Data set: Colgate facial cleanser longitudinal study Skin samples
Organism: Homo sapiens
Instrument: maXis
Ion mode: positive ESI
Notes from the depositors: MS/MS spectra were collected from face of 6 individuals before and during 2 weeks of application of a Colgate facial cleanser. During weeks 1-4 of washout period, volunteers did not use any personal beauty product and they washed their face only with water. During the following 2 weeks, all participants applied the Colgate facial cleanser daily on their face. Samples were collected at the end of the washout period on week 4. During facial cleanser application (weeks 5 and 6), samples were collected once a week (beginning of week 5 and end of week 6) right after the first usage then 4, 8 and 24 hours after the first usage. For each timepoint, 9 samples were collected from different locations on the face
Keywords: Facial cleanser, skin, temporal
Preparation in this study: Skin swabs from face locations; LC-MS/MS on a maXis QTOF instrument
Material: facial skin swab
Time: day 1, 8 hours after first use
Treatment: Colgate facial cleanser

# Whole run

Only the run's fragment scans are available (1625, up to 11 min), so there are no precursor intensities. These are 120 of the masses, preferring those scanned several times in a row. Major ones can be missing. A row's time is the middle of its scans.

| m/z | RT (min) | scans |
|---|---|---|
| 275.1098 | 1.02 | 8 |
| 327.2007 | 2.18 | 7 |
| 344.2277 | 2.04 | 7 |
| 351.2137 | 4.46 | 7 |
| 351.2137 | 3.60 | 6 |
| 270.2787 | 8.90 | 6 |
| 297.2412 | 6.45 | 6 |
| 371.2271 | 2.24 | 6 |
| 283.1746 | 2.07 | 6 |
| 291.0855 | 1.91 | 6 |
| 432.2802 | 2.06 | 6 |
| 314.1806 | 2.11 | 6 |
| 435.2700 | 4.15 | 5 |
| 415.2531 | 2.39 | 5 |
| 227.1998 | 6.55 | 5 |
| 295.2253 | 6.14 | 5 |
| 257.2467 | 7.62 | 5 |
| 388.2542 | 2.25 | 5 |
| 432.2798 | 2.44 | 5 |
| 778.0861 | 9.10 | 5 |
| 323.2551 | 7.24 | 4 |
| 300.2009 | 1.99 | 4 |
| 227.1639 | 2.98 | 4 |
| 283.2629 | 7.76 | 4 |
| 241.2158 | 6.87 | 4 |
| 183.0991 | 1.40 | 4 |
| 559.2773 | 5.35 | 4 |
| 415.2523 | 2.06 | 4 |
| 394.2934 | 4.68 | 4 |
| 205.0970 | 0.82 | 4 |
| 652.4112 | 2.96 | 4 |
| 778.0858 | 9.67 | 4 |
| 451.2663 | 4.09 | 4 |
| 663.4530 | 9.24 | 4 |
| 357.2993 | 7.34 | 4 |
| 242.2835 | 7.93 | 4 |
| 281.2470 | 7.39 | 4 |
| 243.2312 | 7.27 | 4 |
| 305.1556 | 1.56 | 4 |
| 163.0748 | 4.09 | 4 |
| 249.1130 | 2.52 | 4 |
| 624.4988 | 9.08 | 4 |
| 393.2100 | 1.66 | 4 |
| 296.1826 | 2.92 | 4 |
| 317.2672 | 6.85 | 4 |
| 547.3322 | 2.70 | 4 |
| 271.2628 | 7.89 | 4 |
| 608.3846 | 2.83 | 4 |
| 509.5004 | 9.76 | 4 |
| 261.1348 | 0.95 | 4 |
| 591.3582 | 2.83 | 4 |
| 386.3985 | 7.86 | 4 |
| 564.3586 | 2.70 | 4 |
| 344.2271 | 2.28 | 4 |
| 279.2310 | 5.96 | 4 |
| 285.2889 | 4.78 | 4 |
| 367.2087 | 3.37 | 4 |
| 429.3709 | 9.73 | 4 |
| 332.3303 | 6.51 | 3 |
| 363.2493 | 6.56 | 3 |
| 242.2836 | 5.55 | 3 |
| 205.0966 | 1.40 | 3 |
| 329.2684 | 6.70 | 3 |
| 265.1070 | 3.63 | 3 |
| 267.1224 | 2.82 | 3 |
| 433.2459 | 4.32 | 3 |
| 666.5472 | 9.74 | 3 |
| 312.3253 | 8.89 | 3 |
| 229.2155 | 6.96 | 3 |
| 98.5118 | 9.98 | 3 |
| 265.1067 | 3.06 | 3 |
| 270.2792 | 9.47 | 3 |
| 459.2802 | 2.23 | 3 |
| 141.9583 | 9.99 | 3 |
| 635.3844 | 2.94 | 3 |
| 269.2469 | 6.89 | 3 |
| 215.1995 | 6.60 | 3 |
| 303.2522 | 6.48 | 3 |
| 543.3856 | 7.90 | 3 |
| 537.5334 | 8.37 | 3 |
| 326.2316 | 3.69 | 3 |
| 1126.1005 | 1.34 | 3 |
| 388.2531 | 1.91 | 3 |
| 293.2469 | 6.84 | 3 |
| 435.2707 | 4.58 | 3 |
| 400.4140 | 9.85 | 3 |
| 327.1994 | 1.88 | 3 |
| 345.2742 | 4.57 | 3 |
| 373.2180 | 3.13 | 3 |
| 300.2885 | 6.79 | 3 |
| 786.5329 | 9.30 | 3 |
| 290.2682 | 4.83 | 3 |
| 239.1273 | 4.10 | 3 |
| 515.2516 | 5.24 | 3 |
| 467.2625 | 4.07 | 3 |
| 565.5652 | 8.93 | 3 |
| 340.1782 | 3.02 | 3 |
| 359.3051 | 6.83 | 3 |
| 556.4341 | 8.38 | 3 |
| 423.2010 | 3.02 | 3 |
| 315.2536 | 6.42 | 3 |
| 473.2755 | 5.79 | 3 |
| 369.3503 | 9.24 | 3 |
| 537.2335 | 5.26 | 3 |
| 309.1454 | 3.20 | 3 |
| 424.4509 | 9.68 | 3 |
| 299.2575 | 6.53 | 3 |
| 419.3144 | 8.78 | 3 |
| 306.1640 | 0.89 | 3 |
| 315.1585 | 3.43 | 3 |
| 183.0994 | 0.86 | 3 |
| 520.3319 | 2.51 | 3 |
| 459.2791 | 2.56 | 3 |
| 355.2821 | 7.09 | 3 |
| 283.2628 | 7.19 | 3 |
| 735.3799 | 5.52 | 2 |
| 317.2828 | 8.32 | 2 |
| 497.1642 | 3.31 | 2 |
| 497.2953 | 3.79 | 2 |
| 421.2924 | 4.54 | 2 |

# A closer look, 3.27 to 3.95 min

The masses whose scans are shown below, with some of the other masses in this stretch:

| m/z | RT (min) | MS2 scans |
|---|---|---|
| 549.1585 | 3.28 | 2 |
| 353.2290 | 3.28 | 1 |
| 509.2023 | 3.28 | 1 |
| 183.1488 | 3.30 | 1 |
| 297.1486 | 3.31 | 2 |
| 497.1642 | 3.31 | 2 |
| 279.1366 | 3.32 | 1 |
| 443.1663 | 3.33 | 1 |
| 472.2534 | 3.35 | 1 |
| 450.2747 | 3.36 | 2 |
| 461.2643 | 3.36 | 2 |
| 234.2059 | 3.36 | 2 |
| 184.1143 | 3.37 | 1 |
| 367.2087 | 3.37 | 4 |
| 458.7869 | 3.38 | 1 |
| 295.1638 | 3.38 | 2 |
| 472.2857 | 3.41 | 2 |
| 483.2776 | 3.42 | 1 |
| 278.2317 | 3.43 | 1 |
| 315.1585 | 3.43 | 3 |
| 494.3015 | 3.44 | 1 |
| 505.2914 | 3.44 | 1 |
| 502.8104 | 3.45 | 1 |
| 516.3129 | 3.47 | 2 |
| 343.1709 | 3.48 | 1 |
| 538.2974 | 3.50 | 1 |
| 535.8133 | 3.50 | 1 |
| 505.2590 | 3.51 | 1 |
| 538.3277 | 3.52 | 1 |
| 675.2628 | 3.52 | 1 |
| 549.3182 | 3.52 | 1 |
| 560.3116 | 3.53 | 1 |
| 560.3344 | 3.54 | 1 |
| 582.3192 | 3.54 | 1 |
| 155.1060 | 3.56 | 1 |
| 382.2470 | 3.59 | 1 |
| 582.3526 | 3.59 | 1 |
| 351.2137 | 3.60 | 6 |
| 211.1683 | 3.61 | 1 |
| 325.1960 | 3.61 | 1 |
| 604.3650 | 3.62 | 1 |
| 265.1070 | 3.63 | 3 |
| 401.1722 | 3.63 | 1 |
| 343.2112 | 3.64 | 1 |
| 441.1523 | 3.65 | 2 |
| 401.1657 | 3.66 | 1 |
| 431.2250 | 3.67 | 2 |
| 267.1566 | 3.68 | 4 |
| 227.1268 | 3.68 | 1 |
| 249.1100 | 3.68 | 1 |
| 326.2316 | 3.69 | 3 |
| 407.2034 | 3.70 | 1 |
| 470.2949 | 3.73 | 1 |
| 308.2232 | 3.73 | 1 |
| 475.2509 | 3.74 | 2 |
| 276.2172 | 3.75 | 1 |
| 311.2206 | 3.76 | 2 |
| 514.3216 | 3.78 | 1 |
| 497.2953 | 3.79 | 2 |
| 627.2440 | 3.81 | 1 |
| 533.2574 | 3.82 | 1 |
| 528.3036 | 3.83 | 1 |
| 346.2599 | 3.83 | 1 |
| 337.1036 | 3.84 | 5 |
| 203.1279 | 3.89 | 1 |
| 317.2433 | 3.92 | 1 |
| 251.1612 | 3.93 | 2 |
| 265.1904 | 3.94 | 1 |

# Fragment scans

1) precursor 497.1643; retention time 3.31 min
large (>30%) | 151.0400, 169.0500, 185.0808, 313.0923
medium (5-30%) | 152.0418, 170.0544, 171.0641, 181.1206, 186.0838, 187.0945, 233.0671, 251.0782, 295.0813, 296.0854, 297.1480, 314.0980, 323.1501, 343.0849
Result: Ion C23H29O12+, likely [M+H]+ of C23H28O12; structure open. Estimated probability 0.96. Likely class: Tannins.
Structure candidates for C23H28O12 [M+H]+, most likely first:
COc1cc(C(=O)OCC2OC(Oc3cc(OC)c(OC)c(OC)c3)C(O)C(O)C2O)ccc1O: 44%
not listed: 56%
Peak formulas, by exact mass:
151.0400 C8H7O3+
169.0500 C8H9O4+
171.0641 C8H11O4+
181.1206 C11H17O2+
185.0808 C9H13O4+
233.0671 C9H13O7+
295.0813 C14H15O7+
297.1480 C19H21O3+
313.0923 C14H17O8+ (C9H12O4 lost)
323.1501 C17H23O6+ (C6H6O6 lost)
343.0849 C11H19O12+ (C12H10 lost)

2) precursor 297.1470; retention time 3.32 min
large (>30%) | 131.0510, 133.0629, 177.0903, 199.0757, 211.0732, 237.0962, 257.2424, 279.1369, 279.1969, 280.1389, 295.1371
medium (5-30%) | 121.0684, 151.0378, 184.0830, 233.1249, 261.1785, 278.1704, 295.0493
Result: Losses from the precursor: H2O to 279.1369.

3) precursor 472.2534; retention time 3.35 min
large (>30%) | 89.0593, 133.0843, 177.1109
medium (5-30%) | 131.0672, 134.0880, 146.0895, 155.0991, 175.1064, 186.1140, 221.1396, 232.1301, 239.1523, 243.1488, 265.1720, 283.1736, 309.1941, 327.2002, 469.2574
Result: By mass alone: 89.0593 C4H9O2+.

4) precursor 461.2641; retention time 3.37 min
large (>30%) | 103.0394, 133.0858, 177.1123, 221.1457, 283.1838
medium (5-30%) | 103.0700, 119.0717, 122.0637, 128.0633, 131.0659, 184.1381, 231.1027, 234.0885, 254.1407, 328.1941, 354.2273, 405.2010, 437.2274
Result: Losses from the precursor: C4H8 to 405.2010. By mass alone: 103.0394 C4H7O3+.

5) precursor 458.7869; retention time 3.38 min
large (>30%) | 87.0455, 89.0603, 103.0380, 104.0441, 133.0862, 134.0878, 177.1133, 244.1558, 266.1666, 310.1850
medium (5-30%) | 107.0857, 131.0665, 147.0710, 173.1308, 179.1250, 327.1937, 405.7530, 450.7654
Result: By mass alone: 107.0857 C8H11+, 103.0380 C4H7O3+, 89.0603 C4H9O2+.

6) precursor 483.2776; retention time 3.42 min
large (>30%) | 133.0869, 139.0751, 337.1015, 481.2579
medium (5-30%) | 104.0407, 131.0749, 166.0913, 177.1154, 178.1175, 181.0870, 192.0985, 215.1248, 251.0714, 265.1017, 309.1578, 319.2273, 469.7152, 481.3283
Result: Not annotated.

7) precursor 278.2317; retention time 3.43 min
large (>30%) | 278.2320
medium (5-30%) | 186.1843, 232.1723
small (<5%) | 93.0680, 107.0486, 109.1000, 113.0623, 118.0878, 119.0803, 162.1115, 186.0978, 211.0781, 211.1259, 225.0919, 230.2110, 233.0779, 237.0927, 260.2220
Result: Ion formula probably C14H32NO4+.

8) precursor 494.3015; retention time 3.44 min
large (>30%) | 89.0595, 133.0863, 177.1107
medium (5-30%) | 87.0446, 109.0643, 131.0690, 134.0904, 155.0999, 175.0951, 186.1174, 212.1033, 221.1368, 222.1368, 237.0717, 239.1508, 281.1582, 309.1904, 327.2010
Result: By mass alone: 89.0595 C4H9O2+, 87.0446 C4H7O2+.

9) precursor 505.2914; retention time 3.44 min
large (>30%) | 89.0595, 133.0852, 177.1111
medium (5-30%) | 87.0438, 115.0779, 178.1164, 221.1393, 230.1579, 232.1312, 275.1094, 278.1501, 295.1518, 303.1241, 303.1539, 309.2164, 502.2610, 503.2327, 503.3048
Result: By mass alone: 89.0595 C4H9O2+, 87.0438 C4H7O2+.

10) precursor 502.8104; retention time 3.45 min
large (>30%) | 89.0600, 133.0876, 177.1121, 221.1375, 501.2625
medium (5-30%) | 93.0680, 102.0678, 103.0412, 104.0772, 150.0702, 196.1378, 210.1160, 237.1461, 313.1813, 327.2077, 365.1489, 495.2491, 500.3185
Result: By mass alone: 89.0600 C4H9O2+.

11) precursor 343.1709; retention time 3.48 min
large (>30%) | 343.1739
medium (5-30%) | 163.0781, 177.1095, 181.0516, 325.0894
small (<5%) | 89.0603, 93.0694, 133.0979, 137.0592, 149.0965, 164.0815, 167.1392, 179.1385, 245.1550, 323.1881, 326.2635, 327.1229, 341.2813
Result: Losses from the precursor: C6H8O6 to 167.1392. By mass alone: 93.0694 C7H9+, 89.0603 C4H9O2+.

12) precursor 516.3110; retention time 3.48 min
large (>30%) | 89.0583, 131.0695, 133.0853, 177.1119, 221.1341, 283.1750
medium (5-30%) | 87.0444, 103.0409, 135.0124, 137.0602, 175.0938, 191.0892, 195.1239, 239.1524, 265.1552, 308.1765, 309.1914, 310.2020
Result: By mass alone: 89.0583 C4H9O2+, 87.0444 C4H7O2+.

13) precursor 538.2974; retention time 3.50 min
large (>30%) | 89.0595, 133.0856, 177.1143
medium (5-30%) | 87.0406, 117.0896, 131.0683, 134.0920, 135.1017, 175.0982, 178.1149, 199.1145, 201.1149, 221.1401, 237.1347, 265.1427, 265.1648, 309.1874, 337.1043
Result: By mass alone: 135.1017 C6H15O3+, 89.0595 C4H9O2+.

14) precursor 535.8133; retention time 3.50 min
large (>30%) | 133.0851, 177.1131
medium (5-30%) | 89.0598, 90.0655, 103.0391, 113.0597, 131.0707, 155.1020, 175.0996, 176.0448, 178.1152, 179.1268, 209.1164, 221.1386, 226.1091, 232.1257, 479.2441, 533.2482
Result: By mass alone: 103.0391 C4H7O3+, 89.0598 C4H9O2+.

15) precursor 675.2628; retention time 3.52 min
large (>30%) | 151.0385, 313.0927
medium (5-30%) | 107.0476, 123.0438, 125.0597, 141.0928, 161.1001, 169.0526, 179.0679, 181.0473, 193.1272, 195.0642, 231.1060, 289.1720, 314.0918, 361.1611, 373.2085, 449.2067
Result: Ion formula probably C34H43O14+. Estimated probability 0.60.
Structure candidates for C34H42O14 [M+H]+, most likely first:
COc1cc(CC(CO)C(CO)Cc2ccc(OC3OC(COC(=O)c4ccc(O)c(OC)c4)C(O)C(O)C3O)c(OC)c2)ccc1O: 14%
not listed: 86%
Peak formulas, by exact mass:
123.0438 C7H7O2+
125.0597 C7H9O2+
151.0385 C8H7O3+
195.0642 C10H11O4+
313.0927 C14H17O8+
373.2085 C15H33O10+

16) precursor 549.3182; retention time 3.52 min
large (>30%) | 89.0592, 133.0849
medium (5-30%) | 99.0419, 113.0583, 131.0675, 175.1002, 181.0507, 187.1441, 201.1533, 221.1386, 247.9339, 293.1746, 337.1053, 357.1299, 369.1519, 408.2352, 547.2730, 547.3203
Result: By mass alone: 89.0592 C4H9O2+.

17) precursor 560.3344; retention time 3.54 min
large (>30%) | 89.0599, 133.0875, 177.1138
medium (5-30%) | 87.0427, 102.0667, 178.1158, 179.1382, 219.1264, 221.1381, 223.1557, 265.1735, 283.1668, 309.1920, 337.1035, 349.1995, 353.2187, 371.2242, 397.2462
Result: By mass alone: 89.0599 C4H9O2+, 87.0427 C4H7O2+.

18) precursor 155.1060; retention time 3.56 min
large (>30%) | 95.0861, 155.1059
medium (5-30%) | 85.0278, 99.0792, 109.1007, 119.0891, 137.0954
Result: The ion is C9H15O2+. Estimated probability 1.00. Likely class: Lactones.
Peak formulas, by exact mass:
85.0278 C4H5O2+ (C5H10 lost)
95.0861 C7H11+ (C2H4O2 lost)
99.0792 C6H11O+ (C3H4O lost)
109.1007 C8H13+ (CH2O2 lost)
137.0954 C9H13O+ (H2O lost)
155.1059 C9H15O2+ (precursor)

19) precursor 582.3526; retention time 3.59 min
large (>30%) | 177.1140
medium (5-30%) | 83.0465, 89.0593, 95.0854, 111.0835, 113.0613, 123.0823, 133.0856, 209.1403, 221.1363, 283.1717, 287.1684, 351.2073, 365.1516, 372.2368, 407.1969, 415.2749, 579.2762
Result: By mass alone: 95.0854 C7H11+, 89.0593 C4H9O2+.

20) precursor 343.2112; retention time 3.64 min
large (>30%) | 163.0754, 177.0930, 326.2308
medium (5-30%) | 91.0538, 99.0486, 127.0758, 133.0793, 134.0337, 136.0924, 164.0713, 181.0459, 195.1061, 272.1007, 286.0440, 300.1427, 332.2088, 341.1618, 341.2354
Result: Ion formula probably C18H31O6+. The call may need more than this one scan. Much of the strong signal is not assigned to this ion.

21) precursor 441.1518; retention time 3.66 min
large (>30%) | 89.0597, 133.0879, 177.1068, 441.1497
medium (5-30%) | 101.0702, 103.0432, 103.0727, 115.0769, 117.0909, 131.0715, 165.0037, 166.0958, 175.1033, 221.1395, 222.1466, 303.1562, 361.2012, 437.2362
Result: Ion formula probably C22H26NaO8+. A better scan would help confirm this.

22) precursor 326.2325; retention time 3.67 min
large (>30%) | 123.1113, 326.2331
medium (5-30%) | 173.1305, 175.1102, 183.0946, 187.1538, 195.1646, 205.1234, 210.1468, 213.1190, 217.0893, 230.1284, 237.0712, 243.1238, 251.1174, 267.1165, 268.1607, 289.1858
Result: Ion formula probably C18H32NO4+. Much of the strong signal is not assigned to this ion.

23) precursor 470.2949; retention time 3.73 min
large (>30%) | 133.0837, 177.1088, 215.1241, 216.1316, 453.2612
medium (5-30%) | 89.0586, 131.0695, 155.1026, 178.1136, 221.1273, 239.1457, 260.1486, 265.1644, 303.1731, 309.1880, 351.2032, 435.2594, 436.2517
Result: Ion formula probably C21H44NO10+. This ion alone may not settle the call. Much of the strong signal is not assigned to this ion.

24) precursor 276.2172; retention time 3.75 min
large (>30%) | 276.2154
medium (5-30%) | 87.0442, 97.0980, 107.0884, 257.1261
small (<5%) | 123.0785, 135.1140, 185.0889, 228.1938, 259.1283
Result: By mass alone: 87.0442 C4H7O2+. Candidate ion formulas, none certain: C14H30NO4+ 0.10.

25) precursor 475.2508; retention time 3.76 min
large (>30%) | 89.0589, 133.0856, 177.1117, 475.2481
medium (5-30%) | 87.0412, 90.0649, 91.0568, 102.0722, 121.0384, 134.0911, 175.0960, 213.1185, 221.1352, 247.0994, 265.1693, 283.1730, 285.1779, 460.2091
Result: Ion C21H40NaO10+, likely [M+Na]+ of C21H40O10; structure open. This ion alone may not settle the call. Estimated probability 0.77.
Peak formulas, by exact mass:
89.0589 C4H9O2+
133.0856 C6H13O3+
175.0960 C8H15O4+
177.1117 C8H17O4+
283.1730 C12H27O7+ (C9H13NaO3 lost)
475.2481 C21H40NaO10+ (precursor)

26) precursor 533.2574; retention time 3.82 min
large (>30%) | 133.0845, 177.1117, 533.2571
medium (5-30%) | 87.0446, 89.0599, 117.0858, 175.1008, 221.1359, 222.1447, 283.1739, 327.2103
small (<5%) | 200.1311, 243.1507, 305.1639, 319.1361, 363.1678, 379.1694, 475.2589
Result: By mass alone: 89.0599 C4H9O2+, 87.0446 C4H7O2+.

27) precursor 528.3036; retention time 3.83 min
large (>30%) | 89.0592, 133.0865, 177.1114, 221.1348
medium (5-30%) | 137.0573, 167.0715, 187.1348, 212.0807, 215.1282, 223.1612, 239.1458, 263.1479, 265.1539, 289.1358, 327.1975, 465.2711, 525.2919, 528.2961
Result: By mass alone: 89.0592 C4H9O2+.

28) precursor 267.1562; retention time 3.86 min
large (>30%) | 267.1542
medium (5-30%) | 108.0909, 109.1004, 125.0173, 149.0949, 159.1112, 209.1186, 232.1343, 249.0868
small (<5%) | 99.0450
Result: Ion C13H24NaO4+, likely [M+Na]+ of C13H24O4; structure open.

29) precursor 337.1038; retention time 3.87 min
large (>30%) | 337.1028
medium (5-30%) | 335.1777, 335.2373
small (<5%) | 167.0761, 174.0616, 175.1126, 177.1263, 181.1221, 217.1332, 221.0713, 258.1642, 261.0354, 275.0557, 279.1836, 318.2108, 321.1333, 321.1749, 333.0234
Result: Ion formula probably C18H18NaO5+. This ion alone may not settle the call.

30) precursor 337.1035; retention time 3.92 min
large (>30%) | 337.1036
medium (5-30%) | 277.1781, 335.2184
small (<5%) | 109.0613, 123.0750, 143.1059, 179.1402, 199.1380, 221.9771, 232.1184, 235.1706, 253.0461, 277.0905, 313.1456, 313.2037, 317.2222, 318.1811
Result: Ion formula probably C18H18NaO5+. This ion alone may not settle the call.

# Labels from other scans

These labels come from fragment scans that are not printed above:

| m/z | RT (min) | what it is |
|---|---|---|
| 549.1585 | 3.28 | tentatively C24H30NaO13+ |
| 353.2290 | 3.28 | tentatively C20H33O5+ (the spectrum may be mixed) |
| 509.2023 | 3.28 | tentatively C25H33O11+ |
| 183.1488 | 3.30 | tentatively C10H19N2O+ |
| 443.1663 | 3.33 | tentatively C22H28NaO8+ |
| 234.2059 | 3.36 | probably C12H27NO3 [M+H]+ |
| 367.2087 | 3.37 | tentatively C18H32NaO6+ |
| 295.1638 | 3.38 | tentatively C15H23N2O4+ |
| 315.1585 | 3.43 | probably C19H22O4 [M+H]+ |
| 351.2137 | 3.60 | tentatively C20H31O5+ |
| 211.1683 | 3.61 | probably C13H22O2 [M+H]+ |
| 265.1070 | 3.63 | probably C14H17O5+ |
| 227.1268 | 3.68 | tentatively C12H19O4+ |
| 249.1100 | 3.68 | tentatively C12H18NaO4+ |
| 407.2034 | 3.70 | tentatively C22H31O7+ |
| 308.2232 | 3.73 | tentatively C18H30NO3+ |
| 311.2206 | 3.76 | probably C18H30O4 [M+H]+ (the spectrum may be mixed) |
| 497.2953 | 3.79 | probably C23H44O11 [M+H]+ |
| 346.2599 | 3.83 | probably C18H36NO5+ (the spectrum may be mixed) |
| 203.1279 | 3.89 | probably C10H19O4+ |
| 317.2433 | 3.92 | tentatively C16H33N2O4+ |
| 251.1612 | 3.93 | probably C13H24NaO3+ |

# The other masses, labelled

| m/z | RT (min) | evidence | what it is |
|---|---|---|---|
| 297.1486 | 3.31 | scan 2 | no label |
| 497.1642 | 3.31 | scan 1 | probably C23H28O12 [M+H]+ |
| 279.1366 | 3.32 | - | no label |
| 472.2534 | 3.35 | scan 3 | no label |
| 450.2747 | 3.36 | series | probably a PEG-type polymer or detergent, in a series with steps of C2H4O |
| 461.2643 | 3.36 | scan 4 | no label |
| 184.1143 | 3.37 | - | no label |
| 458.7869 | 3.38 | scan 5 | no label |
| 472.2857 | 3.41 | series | probably a PEG-type polymer or detergent, in a series with steps of C2H4O |
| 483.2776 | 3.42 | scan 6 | no label |
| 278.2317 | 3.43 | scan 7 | tentatively C14H32NO4+ |
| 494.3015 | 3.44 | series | probably a PEG-type polymer or detergent, in a series with steps of C2H4O |
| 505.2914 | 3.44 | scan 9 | no label |
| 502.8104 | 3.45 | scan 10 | no label |
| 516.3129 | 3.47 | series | probably a PEG-type polymer or detergent, in a series with steps of C2H4O |
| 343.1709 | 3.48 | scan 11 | no label |
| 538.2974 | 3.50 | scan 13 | no label |
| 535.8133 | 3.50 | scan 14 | no label |
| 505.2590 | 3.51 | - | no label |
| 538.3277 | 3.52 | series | probably a PEG-type polymer or detergent, in a series with steps of C2H4O |
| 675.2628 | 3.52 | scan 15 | tentatively C34H43O14+ |
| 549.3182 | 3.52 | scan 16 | no label |
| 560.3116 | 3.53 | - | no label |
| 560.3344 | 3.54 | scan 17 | no label |
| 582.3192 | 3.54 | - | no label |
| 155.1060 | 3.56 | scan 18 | C9H15O2+ |
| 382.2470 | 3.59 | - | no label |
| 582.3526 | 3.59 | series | probably a PEG-type polymer or detergent, in a series with steps of C2H4O |
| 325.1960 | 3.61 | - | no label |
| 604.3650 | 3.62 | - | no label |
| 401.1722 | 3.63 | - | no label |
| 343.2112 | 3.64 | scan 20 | tentatively C18H31O6+ (the spectrum may be mixed) |
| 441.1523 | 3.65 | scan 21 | tentatively C22H26NaO8+ |
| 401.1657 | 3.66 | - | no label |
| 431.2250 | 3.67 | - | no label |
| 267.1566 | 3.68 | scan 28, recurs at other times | probably C13H24O4 [M+Na]+ (perhaps background, or a peak's tail) |
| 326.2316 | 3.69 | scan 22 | tentatively C18H32NO4+ (the spectrum may be mixed) |
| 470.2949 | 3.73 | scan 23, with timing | probably [M+NH4]+ of the molecule that gives 475.2509 (C21H40O10) |
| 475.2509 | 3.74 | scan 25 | probably C21H40O10 [M+Na]+ |
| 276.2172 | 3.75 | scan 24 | no label |
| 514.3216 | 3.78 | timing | probably [M+NH4]+ of the molecule that gives 497.2953 (C23H44O11) |
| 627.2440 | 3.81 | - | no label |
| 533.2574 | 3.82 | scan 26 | no label |
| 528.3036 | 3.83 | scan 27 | no label |
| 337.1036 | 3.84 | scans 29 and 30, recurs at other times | tentatively C18H18NaO5+ (perhaps background, or a peak's tail) |
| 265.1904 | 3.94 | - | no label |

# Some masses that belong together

- At 3.74 min, 2 masses probably come from one molecule, C21H40O10: 475.2509 [M+Na]+ and 470.2949 [M+NH4]+.
- At 3.79 min, 2 masses probably come from one molecule, C23H44O11: 497.2953 [M+H]+ and 514.3216 [M+NH4]+.